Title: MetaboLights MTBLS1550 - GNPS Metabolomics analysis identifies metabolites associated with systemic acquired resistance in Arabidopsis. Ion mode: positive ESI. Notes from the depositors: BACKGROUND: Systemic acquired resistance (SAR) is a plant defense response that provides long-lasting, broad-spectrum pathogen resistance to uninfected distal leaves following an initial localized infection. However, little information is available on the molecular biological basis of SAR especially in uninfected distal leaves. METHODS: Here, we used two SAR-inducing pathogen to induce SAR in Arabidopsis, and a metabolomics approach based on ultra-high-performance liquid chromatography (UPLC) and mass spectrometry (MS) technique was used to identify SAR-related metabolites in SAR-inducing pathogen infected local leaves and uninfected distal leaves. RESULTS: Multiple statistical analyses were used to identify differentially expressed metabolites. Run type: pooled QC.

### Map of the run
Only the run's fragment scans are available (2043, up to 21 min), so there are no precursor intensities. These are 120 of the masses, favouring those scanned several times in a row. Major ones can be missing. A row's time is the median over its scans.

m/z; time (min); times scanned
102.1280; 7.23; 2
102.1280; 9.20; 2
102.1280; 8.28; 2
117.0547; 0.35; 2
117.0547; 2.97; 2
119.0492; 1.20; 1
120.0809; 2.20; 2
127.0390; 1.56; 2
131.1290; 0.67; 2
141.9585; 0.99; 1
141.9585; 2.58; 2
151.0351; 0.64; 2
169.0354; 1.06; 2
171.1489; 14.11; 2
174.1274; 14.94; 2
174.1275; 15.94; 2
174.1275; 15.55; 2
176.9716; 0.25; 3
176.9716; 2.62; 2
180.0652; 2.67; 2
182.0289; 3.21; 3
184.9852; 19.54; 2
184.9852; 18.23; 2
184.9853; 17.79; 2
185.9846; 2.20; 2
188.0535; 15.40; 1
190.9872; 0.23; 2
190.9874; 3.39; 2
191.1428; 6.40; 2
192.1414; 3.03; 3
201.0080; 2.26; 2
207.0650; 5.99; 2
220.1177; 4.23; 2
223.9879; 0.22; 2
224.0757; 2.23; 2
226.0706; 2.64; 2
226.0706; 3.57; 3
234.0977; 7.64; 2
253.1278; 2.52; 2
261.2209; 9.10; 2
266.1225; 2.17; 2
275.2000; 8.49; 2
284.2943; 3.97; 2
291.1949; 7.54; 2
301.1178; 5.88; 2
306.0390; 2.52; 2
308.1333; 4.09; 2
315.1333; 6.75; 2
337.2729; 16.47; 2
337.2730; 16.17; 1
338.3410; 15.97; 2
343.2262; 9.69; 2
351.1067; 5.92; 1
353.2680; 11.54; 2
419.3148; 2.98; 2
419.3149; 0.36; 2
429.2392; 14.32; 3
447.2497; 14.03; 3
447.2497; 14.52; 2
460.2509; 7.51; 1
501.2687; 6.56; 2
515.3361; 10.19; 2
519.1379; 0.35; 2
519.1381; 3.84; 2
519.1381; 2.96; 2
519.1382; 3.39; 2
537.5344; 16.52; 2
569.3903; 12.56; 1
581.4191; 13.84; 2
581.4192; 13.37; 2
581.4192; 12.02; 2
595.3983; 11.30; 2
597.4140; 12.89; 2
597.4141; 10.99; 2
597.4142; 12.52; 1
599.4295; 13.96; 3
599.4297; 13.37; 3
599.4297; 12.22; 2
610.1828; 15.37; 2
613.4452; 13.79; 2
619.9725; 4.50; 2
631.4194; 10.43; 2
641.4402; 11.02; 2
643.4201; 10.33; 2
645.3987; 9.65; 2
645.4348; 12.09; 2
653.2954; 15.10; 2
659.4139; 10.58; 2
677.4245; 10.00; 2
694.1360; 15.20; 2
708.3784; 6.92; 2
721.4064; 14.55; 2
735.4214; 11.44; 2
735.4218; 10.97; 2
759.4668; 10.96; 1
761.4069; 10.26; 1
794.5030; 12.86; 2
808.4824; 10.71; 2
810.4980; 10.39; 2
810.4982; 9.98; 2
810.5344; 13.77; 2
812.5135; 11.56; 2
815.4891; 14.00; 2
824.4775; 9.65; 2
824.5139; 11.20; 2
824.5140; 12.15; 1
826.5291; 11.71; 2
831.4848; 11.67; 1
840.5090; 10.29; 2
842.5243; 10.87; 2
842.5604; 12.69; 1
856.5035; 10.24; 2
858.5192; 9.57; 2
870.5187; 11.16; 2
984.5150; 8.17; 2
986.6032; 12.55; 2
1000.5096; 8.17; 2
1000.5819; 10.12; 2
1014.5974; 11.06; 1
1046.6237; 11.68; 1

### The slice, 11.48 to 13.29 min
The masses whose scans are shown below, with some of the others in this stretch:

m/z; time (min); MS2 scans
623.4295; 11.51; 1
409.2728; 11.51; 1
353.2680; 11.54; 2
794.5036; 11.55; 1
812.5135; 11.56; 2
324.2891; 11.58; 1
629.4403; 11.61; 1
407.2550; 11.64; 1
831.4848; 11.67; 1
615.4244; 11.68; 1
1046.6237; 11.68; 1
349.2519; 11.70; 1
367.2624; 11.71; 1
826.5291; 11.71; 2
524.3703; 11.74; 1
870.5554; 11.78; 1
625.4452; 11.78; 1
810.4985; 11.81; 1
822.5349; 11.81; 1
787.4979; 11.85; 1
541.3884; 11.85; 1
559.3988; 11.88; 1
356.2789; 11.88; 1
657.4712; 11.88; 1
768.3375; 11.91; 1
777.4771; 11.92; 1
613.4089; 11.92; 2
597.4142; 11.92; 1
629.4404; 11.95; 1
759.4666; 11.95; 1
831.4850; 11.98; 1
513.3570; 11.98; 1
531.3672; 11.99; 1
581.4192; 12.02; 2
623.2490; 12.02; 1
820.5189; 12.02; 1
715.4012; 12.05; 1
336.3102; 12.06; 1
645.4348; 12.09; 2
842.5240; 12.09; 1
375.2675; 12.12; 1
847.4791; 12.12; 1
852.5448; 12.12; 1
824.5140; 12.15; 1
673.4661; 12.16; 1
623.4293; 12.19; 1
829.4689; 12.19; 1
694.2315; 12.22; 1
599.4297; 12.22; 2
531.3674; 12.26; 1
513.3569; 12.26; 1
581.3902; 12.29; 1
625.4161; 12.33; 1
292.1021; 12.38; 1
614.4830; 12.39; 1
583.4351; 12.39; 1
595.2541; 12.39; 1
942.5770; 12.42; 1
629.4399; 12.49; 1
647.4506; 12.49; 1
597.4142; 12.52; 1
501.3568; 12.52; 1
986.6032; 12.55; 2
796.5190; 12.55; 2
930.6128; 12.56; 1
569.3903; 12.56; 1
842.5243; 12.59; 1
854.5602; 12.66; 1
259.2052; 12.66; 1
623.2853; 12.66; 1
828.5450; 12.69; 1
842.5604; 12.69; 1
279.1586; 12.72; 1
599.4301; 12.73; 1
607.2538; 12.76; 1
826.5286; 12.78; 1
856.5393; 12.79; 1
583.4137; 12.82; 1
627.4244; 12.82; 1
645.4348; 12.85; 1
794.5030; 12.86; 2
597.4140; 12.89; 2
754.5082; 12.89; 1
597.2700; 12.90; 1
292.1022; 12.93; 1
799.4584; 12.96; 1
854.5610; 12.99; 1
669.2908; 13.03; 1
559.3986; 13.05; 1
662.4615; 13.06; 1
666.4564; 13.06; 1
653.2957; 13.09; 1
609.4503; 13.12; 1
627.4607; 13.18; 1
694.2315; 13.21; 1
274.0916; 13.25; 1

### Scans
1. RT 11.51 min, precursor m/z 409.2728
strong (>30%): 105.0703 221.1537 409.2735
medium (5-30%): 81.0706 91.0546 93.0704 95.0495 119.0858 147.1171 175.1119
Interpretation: The ion is C27H37O3+.
Peaks: 81.0706 = C6H9+; 91.0546 = C7H7+; 93.0704 = C7H9+; 95.0495 = C6H7O+; 105.0703 = C8H9+; 119.0858 = C9H11+; 147.1171 = C11H15+; 175.1119 = C12H15O+; 221.1537 = C14H21O2+ (loss of C13H16O); 409.2735 = C27H37O3+ (precursor)

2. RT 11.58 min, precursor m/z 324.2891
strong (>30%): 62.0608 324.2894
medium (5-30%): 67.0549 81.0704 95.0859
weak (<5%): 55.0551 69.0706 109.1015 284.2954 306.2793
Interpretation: Lipid NAE 18:2 (C20H37NO2, [M+H]+); chains and positions are not fixed.
Peaks: 55.0551 = C4H7+; 62.0608 = C2H8NO+; 67.0549 = C5H7+; 81.0704 = C6H9+; 95.0859 = C7H11+; 306.2793 = C20H36NO+ (loss of H2O); 324.2894 = C20H38NO2+ (precursor)

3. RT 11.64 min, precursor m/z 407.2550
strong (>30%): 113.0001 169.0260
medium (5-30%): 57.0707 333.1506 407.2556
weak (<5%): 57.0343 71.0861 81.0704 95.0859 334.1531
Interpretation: C20H40O6P+; most likely C20H39O6P as [M+H]+. No structure assigned.
Peaks: 57.0707 = C4H9+; 113.0001 = CH6O4P+; 169.0260 = C4H10O5P+; 407.2556 = C20H40O6P+ (precursor)
Candidates, with the chance of each: CCCCCCCCCCCCCCCC(=O)OCC1COP(=O)(OC)O1 as [M+H]+ (in silico) 16%; CCCCCCCCCCCCCCCC(=O)OCC(O)COP(=O)(O)OC as [M+H-H2O]+ 9%; something else 75%

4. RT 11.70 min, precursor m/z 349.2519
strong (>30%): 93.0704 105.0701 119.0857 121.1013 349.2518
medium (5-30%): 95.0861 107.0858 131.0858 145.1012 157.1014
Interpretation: The ion is C25H33O+.
Peaks: 93.0704 = C7H9+; 95.0861 = C7H11+; 105.0701 = C8H9+; 107.0858 = C8H11+; 119.0857 = C9H11+; 121.1013 = C9H13+; 131.0858 = C10H11+; 145.1012 = C11H13+; 157.1014 = C12H13+ (loss of C13H20O); 349.2518 = C25H33O+ (precursor)

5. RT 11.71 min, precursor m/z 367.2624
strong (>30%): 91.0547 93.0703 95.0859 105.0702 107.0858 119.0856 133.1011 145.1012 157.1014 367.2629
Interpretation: The ion is C25H35O2+. Class: Prenol lipids.
Peaks: 91.0547 = C7H7+; 93.0703 = C7H9+; 95.0859 = C7H11+; 105.0702 = C8H9+; 107.0858 = C8H11+; 119.0856 = C9H11+; 133.1011 = C10H13+; 145.1012 = C11H13+; 157.1014 = C12H13+; 367.2629 = C25H35O2+ (precursor)
Candidates, with the chance of each: CC(C=O)=CC=CC=C(C)C=CC=C(C)C=CC1C(C)=CC(O)CC1(C)C as [M+H]+ 19%; CC(C=O)=CC=CC=C(C)C=CC=C(C)C=CC1(O)C(C)(C)CCCC1(C)O as [M+H-H2O]+ 8%; something else 73%

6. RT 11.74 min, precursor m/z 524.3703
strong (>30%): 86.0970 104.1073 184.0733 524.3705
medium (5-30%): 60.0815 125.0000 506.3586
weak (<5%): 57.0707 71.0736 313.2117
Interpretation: [M+H]+ of LPC 18:0, C26H54NO7P (rule-based lipid annotation).
Peaks: 60.0815 = C3H10N+; 86.0970 = C5H12N+; 104.1073 = C5H14NO+; 125.0000 = C2H6O4P+; 184.0733 = C5H15NO4P+; 524.3705 = C26H55NO7P+ (precursor)

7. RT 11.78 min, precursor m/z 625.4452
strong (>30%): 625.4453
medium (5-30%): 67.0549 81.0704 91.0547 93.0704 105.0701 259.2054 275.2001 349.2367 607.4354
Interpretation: Tentative composition C39H61O6+.
Peaks: 67.0549 = C5H7+; 81.0704 = C6H9+; 91.0547 = C7H7+; 93.0704 = C7H9+; 105.0701 = C8H9+; 259.2054 = C18H27O+; 275.2001 = C18H27O2+; 607.4354 = C39H59O5+ (loss of H2O); 625.4453 = C39H61O6+ (precursor)

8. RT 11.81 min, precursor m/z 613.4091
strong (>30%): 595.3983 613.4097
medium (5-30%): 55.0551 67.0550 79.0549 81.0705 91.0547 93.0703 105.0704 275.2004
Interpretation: The ion is best explained as C37H57O7+.
Peaks: 55.0551 = C4H7+; 67.0550 = C5H7+; 79.0549 = C6H7+; 81.0705 = C6H9+; 91.0547 = C7H7+; 93.0703 = C7H9+; 105.0704 = C8H9+; 275.2004 = C18H27O2+; 595.3983 = C37H55O6+ (loss of H2O); 613.4097 = C37H57O7+ (precursor)

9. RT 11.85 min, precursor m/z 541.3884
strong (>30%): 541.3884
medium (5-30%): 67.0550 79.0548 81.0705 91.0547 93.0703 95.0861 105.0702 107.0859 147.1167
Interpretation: The ion is C34H53O5+.
Peaks: 67.0550 = C5H7+; 79.0548 = C6H7+; 81.0705 = C6H9+; 91.0547 = C7H7+; 93.0703 = C7H9+; 95.0861 = C7H11+; 105.0702 = C8H9+; 107.0859 = C8H11+; 147.1167 = C11H15+; 541.3884 = C34H53O5+ (precursor)

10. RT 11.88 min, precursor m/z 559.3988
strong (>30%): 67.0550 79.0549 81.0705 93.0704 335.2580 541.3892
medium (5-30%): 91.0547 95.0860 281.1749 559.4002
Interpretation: Tentative composition C34H55O6+.
Peaks: 67.0550 = C5H7+; 79.0549 = C6H7+; 81.0705 = C6H9+; 91.0547 = C7H7+; 93.0704 = C7H9+; 95.0860 = C7H11+; 281.1749 = C16H25O4+; 335.2580 = C21H35O3+; 541.3892 = C34H53O5+ (loss of H2O); 559.4002 = C34H55O6+ (precursor)

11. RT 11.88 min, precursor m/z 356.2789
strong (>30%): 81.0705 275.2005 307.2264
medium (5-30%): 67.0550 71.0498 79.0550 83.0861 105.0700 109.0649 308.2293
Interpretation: C20H38NO4+; most likely C20H34O4 as [M+NH4]+. No structure assigned.
Peaks: 67.0550 = C5H7+; 71.0498 = C4H7O+; 79.0550 = C6H7+; 81.0705 = C6H9+; 83.0861 = C6H11+; 105.0700 = C8H9+; 109.0649 = C7H9O+; 275.2005 = C18H27O2+; 307.2264 = C19H31O3+

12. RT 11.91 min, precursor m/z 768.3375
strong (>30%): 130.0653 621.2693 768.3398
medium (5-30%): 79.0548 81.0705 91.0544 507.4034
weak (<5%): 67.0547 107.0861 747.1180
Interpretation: Low-mass fragments fit 130.0653 C9H8N+, 107.0861 C8H11+, 91.0544 C7H7+, 81.0705 C6H9+, 79.0548 C6H7+, 67.0547 C5H7+. Commonly read as 130.0653 (indole methylene), though other structures fit.

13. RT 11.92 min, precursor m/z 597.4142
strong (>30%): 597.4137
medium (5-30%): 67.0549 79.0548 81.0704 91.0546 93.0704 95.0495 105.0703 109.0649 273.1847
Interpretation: Tentative composition C37H57O6+.
Peaks: 67.0549 = C5H7+; 79.0548 = C6H7+; 81.0704 = C6H9+; 91.0546 = C7H7+; 93.0704 = C7H9+; 95.0495 = C6H7O+; 105.0703 = C8H9+; 109.0649 = C7H9O+; 273.1847 = C18H25O2+; 597.4137 = C37H57O6+ (precursor)

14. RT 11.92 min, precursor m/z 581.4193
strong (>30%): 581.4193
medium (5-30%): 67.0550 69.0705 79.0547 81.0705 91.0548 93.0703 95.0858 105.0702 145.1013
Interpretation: Low-mass fragments fit 145.1013 C11H13+, 105.0702 C8H9+, 95.0858 C7H11+, 93.0703 C7H9+, 91.0548 C7H7+, 81.0705 C6H9+, 79.0547 C6H7+, 69.0705 C5H9+. Commonly read as 91.0548 (benzyl or tropylium), though other structures fit.

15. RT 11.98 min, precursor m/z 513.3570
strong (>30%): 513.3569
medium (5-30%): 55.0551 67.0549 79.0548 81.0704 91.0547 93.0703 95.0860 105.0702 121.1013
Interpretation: The ion is C32H49O5+.
Peaks: 55.0551 = C4H7+; 67.0549 = C5H7+; 79.0548 = C6H7+; 81.0704 = C6H9+; 91.0547 = C7H7+; 93.0703 = C7H9+; 95.0860 = C7H11+; 105.0702 = C8H9+; 121.1013 = C9H13+; 513.3569 = C32H49O5+ (precursor)

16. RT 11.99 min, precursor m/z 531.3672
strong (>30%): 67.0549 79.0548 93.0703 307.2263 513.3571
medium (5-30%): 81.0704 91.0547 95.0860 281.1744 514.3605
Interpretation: The ion is C32H51O6+.
Peaks: 67.0549 = C5H7+; 79.0548 = C6H7+; 81.0704 = C6H9+; 91.0547 = C7H7+; 93.0703 = C7H9+; 95.0860 = C7H11+; 281.1744 = C16H25O4+; 307.2263 = C19H31O3+; 513.3571 = C32H49O5+ (loss of H2O)

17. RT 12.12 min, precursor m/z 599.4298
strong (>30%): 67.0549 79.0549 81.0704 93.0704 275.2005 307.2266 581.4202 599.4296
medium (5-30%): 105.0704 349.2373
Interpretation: Tentative composition C37H59O6+.
Peaks: 67.0549 = C5H7+; 79.0549 = C6H7+; 81.0704 = C6H9+; 93.0704 = C7H9+; 105.0704 = C8H9+; 275.2005 = C18H27O2+; 307.2266 = C19H31O3+; 349.2373 = C21H33O4+; 581.4202 = C37H57O5+ (loss of H2O); 599.4296 = C37H59O6+ (precursor)

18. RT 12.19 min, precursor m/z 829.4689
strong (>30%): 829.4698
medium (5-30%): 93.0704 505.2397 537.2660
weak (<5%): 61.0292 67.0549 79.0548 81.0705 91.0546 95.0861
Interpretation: Low-mass fragments fit 95.0861 C7H11+, 93.0704 C7H9+, 91.0546 C7H7+, 81.0705 C6H9+, 79.0548 C6H7+, 67.0549 C5H7+. Commonly read as 91.0546 (benzyl or tropylium), though other structures fit.

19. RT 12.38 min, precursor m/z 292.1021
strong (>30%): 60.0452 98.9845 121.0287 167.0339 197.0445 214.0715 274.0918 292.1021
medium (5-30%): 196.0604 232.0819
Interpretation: The ion is C11H18NO8+. Class: Organooxygen compounds.
Peaks: 60.0452 = C2H6NO+; 121.0287 = C7H5O2+; 167.0339 = C8H7O4+; 196.0604 = C9H10NO4+; 197.0445 = C9H9O5+; 214.0715 = C9H12NO5+ (loss of C2H6O3); 232.0819 = C9H14NO6+ (loss of C2H4O2); 274.0918 = C11H16NO7+ (loss of H2O); 292.1021 = C11H18NO8+ (precursor)

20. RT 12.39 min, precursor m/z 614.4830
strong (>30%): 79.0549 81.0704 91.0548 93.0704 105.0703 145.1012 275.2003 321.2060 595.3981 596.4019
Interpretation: Tentative composition C31H68NO10+. This spectrum alone may not be enough to confirm it.
Peaks: 79.0549 = C6H7+; 81.0704 = C6H9+; 91.0548 = C7H7+; 93.0704 = C7H9+; 105.0703 = C8H9+; 145.1012 = C11H13+; 275.2003 = C18H27O2+; 321.2060 = C19H29O4+
Candidates for C31H64O10 [M+NH4]+, with the chance of each: CCCCCCCCCCOCC(C)OCC(C)OCC(C)OCCOCCOCCOCCOCCOCCO 26%; something else 74%

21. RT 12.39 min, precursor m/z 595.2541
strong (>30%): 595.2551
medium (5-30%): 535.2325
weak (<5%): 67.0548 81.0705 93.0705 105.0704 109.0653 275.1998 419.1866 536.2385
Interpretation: Low-mass fragments fit 109.0653 C7H9O+, 105.0704 C8H9+, 93.0705 C7H9+, 81.0705 C6H9+, 67.0548 C5H7+.

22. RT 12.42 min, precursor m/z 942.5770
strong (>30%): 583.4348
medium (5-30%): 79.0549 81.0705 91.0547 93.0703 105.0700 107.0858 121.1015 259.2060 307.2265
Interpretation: Tentative composition C49H84NO16+.
Peaks: 79.0549 = C6H7+; 81.0705 = C6H9+; 91.0547 = C7H7+; 93.0703 = C7H9+; 105.0700 = C8H9+; 107.0858 = C8H11+; 121.1015 = C9H13+; 259.2060 = C18H27O+; 307.2265 = C19H31O3+; 583.4348 = C37H59O5+

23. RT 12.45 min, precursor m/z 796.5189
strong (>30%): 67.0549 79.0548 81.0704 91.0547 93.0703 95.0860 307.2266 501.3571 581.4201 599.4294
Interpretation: Low-mass fragments fit 95.0860 C7H11+, 93.0703 C7H9+, 91.0547 C7H7+, 81.0704 C6H9+, 79.0548 C6H7+. Commonly read as 91.0547 (benzyl or tropylium), though other structures fit.

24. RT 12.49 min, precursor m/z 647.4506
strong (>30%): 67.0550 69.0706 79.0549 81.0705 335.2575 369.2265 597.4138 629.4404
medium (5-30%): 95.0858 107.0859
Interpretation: Tentative composition C38H63O8+.
Peaks: 67.0550 = C5H7+; 69.0706 = C5H9+; 79.0549 = C6H7+; 81.0705 = C6H9+; 95.0858 = C7H11+; 107.0859 = C8H11+; 335.2575 = C21H35O3+; 629.4404 = C38H61O7+ (loss of H2O)

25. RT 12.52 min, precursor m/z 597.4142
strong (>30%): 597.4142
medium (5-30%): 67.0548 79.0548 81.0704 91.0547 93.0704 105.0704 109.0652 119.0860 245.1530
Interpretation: Tentative composition C37H57O6+.
Peaks: 67.0548 = C5H7+; 79.0548 = C6H7+; 81.0704 = C6H9+; 91.0547 = C7H7+; 93.0704 = C7H9+; 105.0704 = C8H9+; 109.0652 = C7H9O+; 119.0860 = C9H11+; 597.4142 = C37H57O6+ (precursor)

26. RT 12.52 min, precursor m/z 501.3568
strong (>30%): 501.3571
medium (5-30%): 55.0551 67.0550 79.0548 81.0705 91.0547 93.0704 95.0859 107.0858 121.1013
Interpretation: The ion is C31H49O5+.
Peaks: 55.0551 = C4H7+; 67.0550 = C5H7+; 79.0548 = C6H7+; 81.0705 = C6H9+; 91.0547 = C7H7+; 93.0704 = C7H9+; 95.0859 = C7H11+; 107.0858 = C8H11+; 121.1013 = C9H13+; 501.3571 = C31H49O5+ (precursor)

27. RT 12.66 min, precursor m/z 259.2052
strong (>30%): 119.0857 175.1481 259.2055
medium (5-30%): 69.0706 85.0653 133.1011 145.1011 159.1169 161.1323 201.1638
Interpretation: The ion is C18H27O+. Class: Prenol lipids.
Peaks: 69.0706 = C5H9+ (loss of C13H18O); 85.0653 = C5H9O+ (loss of C13H18); 119.0857 = C9H11+ (loss of C9H16O); 133.1011 = C10H13+ (loss of C8H14O); 145.1011 = C11H13+ (loss of C7H14O); 159.1169 = C12H15+ (loss of C6H12O); 161.1323 = C12H17+ (loss of C6H10O); 175.1481 = C13H19+ (loss of C5H8O); 201.1638 = C15H21+ (loss of C3H6O); 259.2055 = C18H27O+ (precursor)

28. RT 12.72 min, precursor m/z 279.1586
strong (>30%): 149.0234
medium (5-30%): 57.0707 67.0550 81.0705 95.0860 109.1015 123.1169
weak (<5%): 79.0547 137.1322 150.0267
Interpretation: C16H23O4+; most likely C16H22O4 as [M+H]+. No structure assigned. Class: Benzene and substituted derivatives.
Peaks: 57.0707 = C4H9+; 67.0550 = C5H7+; 81.0705 = C6H9+ (loss of C10H14O4); 95.0860 = C7H11+ (loss of C9H12O4); 109.1015 = C8H13+ (loss of C8H10O4); 123.1169 = C9H15+ (loss of C7H8O4); 137.1322 = C10H17+ (loss of C6H6O4); 149.0234 = C8H5O3+ (loss of C8H18O)

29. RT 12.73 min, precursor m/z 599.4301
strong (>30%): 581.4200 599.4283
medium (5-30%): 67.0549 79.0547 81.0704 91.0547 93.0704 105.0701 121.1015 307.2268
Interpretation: Tentative composition C37H59O6+.
Peaks: 67.0549 = C5H7+; 79.0547 = C6H7+; 81.0704 = C6H9+; 91.0547 = C7H7+; 93.0704 = C7H9+; 105.0701 = C8H9+; 121.1015 = C9H13+; 307.2268 = C19H31O3+; 581.4200 = C37H57O5+ (loss of H2O); 599.4283 = C37H59O6+ (precursor)

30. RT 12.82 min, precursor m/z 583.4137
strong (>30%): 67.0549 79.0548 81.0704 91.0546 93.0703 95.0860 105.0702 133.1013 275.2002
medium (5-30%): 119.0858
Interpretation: Tentative composition C40H55O3+.
Peaks: 67.0549 = C5H7+; 79.0548 = C6H7+; 81.0704 = C6H9+; 91.0546 = C7H7+; 93.0703 = C7H9+; 95.0860 = C7H11+; 105.0702 = C8H9+; 119.0858 = C9H11+; 133.1013 = C10H13+; 275.2002 = C18H27O2+

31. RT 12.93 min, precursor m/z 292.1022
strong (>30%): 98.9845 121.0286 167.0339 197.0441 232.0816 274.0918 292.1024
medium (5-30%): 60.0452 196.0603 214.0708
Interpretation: The ion is C11H18NO8+. Class: Organooxygen compounds.
Peaks: 60.0452 = C2H6NO+; 121.0286 = C7H5O2+; 167.0339 = C8H7O4+; 196.0603 = C9H10NO4+; 197.0441 = C9H9O5+; 214.0708 = C9H12NO5+ (loss of C2H6O3); 232.0816 = C9H14NO6+ (loss of C2H4O2); 274.0918 = C11H16NO7+ (loss of H2O); 292.1024 = C11H18NO8+ (precursor)

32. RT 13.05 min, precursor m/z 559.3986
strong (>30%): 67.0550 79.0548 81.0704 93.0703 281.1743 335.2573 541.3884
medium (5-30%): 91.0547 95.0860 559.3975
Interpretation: Tentative composition C34H55O6+.
Peaks: 67.0550 = C5H7+; 79.0548 = C6H7+; 81.0704 = C6H9+; 91.0547 = C7H7+; 93.0703 = C7H9+; 95.0860 = C7H11+; 281.1743 = C16H25O4+; 541.3884 = C34H53O5+ (loss of H2O); 559.3975 = C34H55O6+ (precursor)

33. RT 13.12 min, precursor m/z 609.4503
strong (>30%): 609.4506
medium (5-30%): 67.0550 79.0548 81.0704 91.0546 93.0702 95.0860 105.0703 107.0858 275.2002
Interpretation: The ion is C39H61O5+.
Peaks: 67.0550 = C5H7+; 79.0548 = C6H7+; 81.0704 = C6H9+; 91.0546 = C7H7+; 93.0702 = C7H9+; 95.0860 = C7H11+; 105.0703 = C8H9+; 107.0858 = C8H11+; 275.2002 = C18H27O2+; 609.4506 = C39H61O5+ (precursor)

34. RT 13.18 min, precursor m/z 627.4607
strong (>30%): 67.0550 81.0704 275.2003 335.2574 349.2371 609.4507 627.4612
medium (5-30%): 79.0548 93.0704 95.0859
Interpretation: Tentative composition C39H63O6+.
Peaks: 67.0550 = C5H7+; 79.0548 = C6H7+; 81.0704 = C6H9+; 93.0704 = C7H9+; 95.0859 = C7H11+; 275.2003 = C18H27O2+; 349.2371 = C21H33O4+; 609.4507 = C39H61O5+ (loss of H2O); 627.4612 = C39H63O6+ (precursor)

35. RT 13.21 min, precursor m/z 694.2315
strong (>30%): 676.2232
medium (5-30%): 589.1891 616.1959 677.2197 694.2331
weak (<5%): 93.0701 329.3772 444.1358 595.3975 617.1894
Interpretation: Best formula C33H40FNO12S as [M+H]+; not identified further.
Peaks: 589.1891 = C33H30FO9+; 616.1959 = C31H33FO12+•; 676.2232 = C33H39FNO11S+ (loss of H2O); 694.2331 = C33H41FNO12S+ (precursor)

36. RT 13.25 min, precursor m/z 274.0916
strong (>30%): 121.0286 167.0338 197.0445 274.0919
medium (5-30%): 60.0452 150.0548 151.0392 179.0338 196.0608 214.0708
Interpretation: [M+H-2H2O]+ of N-acetylneuraminate (C11H19NO9); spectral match. CC(=O)NC1C(O)CC(O)(C(=O)O)OC1C(O)C(O)CO.
Peaks: 60.0452 = C2H6NO+; 121.0286 = C7H5O2+ (loss of C4H11NO5); 150.0548 = C8H8NO2+ (loss of C3H8O5); 151.0392 = C8H7O3+ (loss of C3H9NO4); 167.0338 = C8H7O4+ (loss of C3H9NO3); 179.0338 = C9H7O4+; 196.0608 = C9H10NO4+ (loss of C2H6O3); 197.0445 = C9H9O5+ (loss of C2H7NO2); 214.0708 = C9H12NO5+ (loss of C2H4O2); 274.0919 = C11H16NO7+ (precursor)

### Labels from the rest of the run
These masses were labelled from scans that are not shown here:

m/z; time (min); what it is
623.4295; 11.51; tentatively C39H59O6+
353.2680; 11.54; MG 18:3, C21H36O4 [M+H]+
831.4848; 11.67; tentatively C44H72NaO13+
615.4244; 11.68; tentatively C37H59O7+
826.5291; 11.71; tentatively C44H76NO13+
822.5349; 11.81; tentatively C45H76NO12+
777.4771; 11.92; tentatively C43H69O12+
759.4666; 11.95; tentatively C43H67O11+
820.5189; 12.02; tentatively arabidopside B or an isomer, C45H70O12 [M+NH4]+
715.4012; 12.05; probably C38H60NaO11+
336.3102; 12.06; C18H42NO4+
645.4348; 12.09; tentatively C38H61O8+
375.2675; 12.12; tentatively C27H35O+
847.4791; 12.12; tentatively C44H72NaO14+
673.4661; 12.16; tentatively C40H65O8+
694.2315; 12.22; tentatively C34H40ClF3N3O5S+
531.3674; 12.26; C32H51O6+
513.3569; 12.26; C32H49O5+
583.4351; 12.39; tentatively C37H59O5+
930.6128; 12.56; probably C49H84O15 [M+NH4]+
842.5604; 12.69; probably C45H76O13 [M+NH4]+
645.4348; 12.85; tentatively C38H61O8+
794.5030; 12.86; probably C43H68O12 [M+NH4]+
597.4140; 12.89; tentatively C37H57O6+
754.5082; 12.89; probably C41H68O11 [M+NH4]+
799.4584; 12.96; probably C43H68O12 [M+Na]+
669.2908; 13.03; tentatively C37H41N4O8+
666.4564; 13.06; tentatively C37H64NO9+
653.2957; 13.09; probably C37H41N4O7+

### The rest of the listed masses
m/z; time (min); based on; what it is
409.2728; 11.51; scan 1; C27H37O3+
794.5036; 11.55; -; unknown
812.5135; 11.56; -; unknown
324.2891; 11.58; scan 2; NAE 18:2, C20H37NO2 [M+H]+
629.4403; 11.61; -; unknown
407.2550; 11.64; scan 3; probably C20H39O6P [M+H]+
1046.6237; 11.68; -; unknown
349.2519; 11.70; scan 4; C25H33O+
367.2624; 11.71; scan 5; C25H35O2+
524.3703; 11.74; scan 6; LPC 18:0, C26H54NO7P [M+H]+
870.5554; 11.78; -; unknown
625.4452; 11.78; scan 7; tentatively C39H61O6+
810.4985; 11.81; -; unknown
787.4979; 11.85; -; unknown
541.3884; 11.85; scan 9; C34H53O5+
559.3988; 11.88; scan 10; tentatively C34H55O6+
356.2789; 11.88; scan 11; probably C20H34O4 [M+NH4]+
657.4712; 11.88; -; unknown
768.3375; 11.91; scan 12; unknown
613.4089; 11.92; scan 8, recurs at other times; C37H57O7+ (perhaps background, or a peak's tail)
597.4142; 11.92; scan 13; tentatively C37H57O6+
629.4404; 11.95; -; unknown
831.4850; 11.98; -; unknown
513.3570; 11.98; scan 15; C32H49O5+
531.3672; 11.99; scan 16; C32H51O6+
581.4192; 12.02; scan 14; unknown
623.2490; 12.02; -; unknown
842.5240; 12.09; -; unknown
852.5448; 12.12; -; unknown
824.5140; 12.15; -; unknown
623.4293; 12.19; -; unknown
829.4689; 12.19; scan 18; unknown
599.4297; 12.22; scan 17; tentatively C37H59O6+
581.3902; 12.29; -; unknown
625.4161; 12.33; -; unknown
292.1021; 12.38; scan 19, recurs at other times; C11H18NO8+ (perhaps background, or a peak's tail)
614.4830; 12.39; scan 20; tentatively C31H68NO10+
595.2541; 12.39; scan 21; unknown
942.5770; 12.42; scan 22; tentatively C49H84NO16+
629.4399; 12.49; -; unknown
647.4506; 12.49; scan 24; tentatively C38H63O8+
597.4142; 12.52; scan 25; tentatively C37H57O6+
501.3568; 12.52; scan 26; C31H49O5+
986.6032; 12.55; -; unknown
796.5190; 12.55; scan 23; unknown
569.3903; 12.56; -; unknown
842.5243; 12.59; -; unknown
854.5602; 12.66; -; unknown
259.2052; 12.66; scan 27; C18H27O+
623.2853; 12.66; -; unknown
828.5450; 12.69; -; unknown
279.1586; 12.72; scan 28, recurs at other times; probably C16H22O4 [M+H]+ (perhaps background, or a peak's tail)
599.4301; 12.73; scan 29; tentatively C37H59O6+
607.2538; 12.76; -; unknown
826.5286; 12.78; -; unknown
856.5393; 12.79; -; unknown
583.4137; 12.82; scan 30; tentatively C40H55O3+
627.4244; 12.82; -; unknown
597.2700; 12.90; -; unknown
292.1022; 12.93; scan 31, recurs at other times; C11H18NO8+ (perhaps background, or a peak's tail)
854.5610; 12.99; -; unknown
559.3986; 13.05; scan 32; tentatively C34H55O6+
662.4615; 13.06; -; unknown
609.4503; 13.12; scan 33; C39H61O5+
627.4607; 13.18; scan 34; tentatively C39H63O6+
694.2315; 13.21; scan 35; probably C33H40FNO12S [M+H]+
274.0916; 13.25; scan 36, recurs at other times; putatively N-acetylneuraminate, C11H19NO9 [M+H-2H2O]+ (perhaps background, or a peak's tail)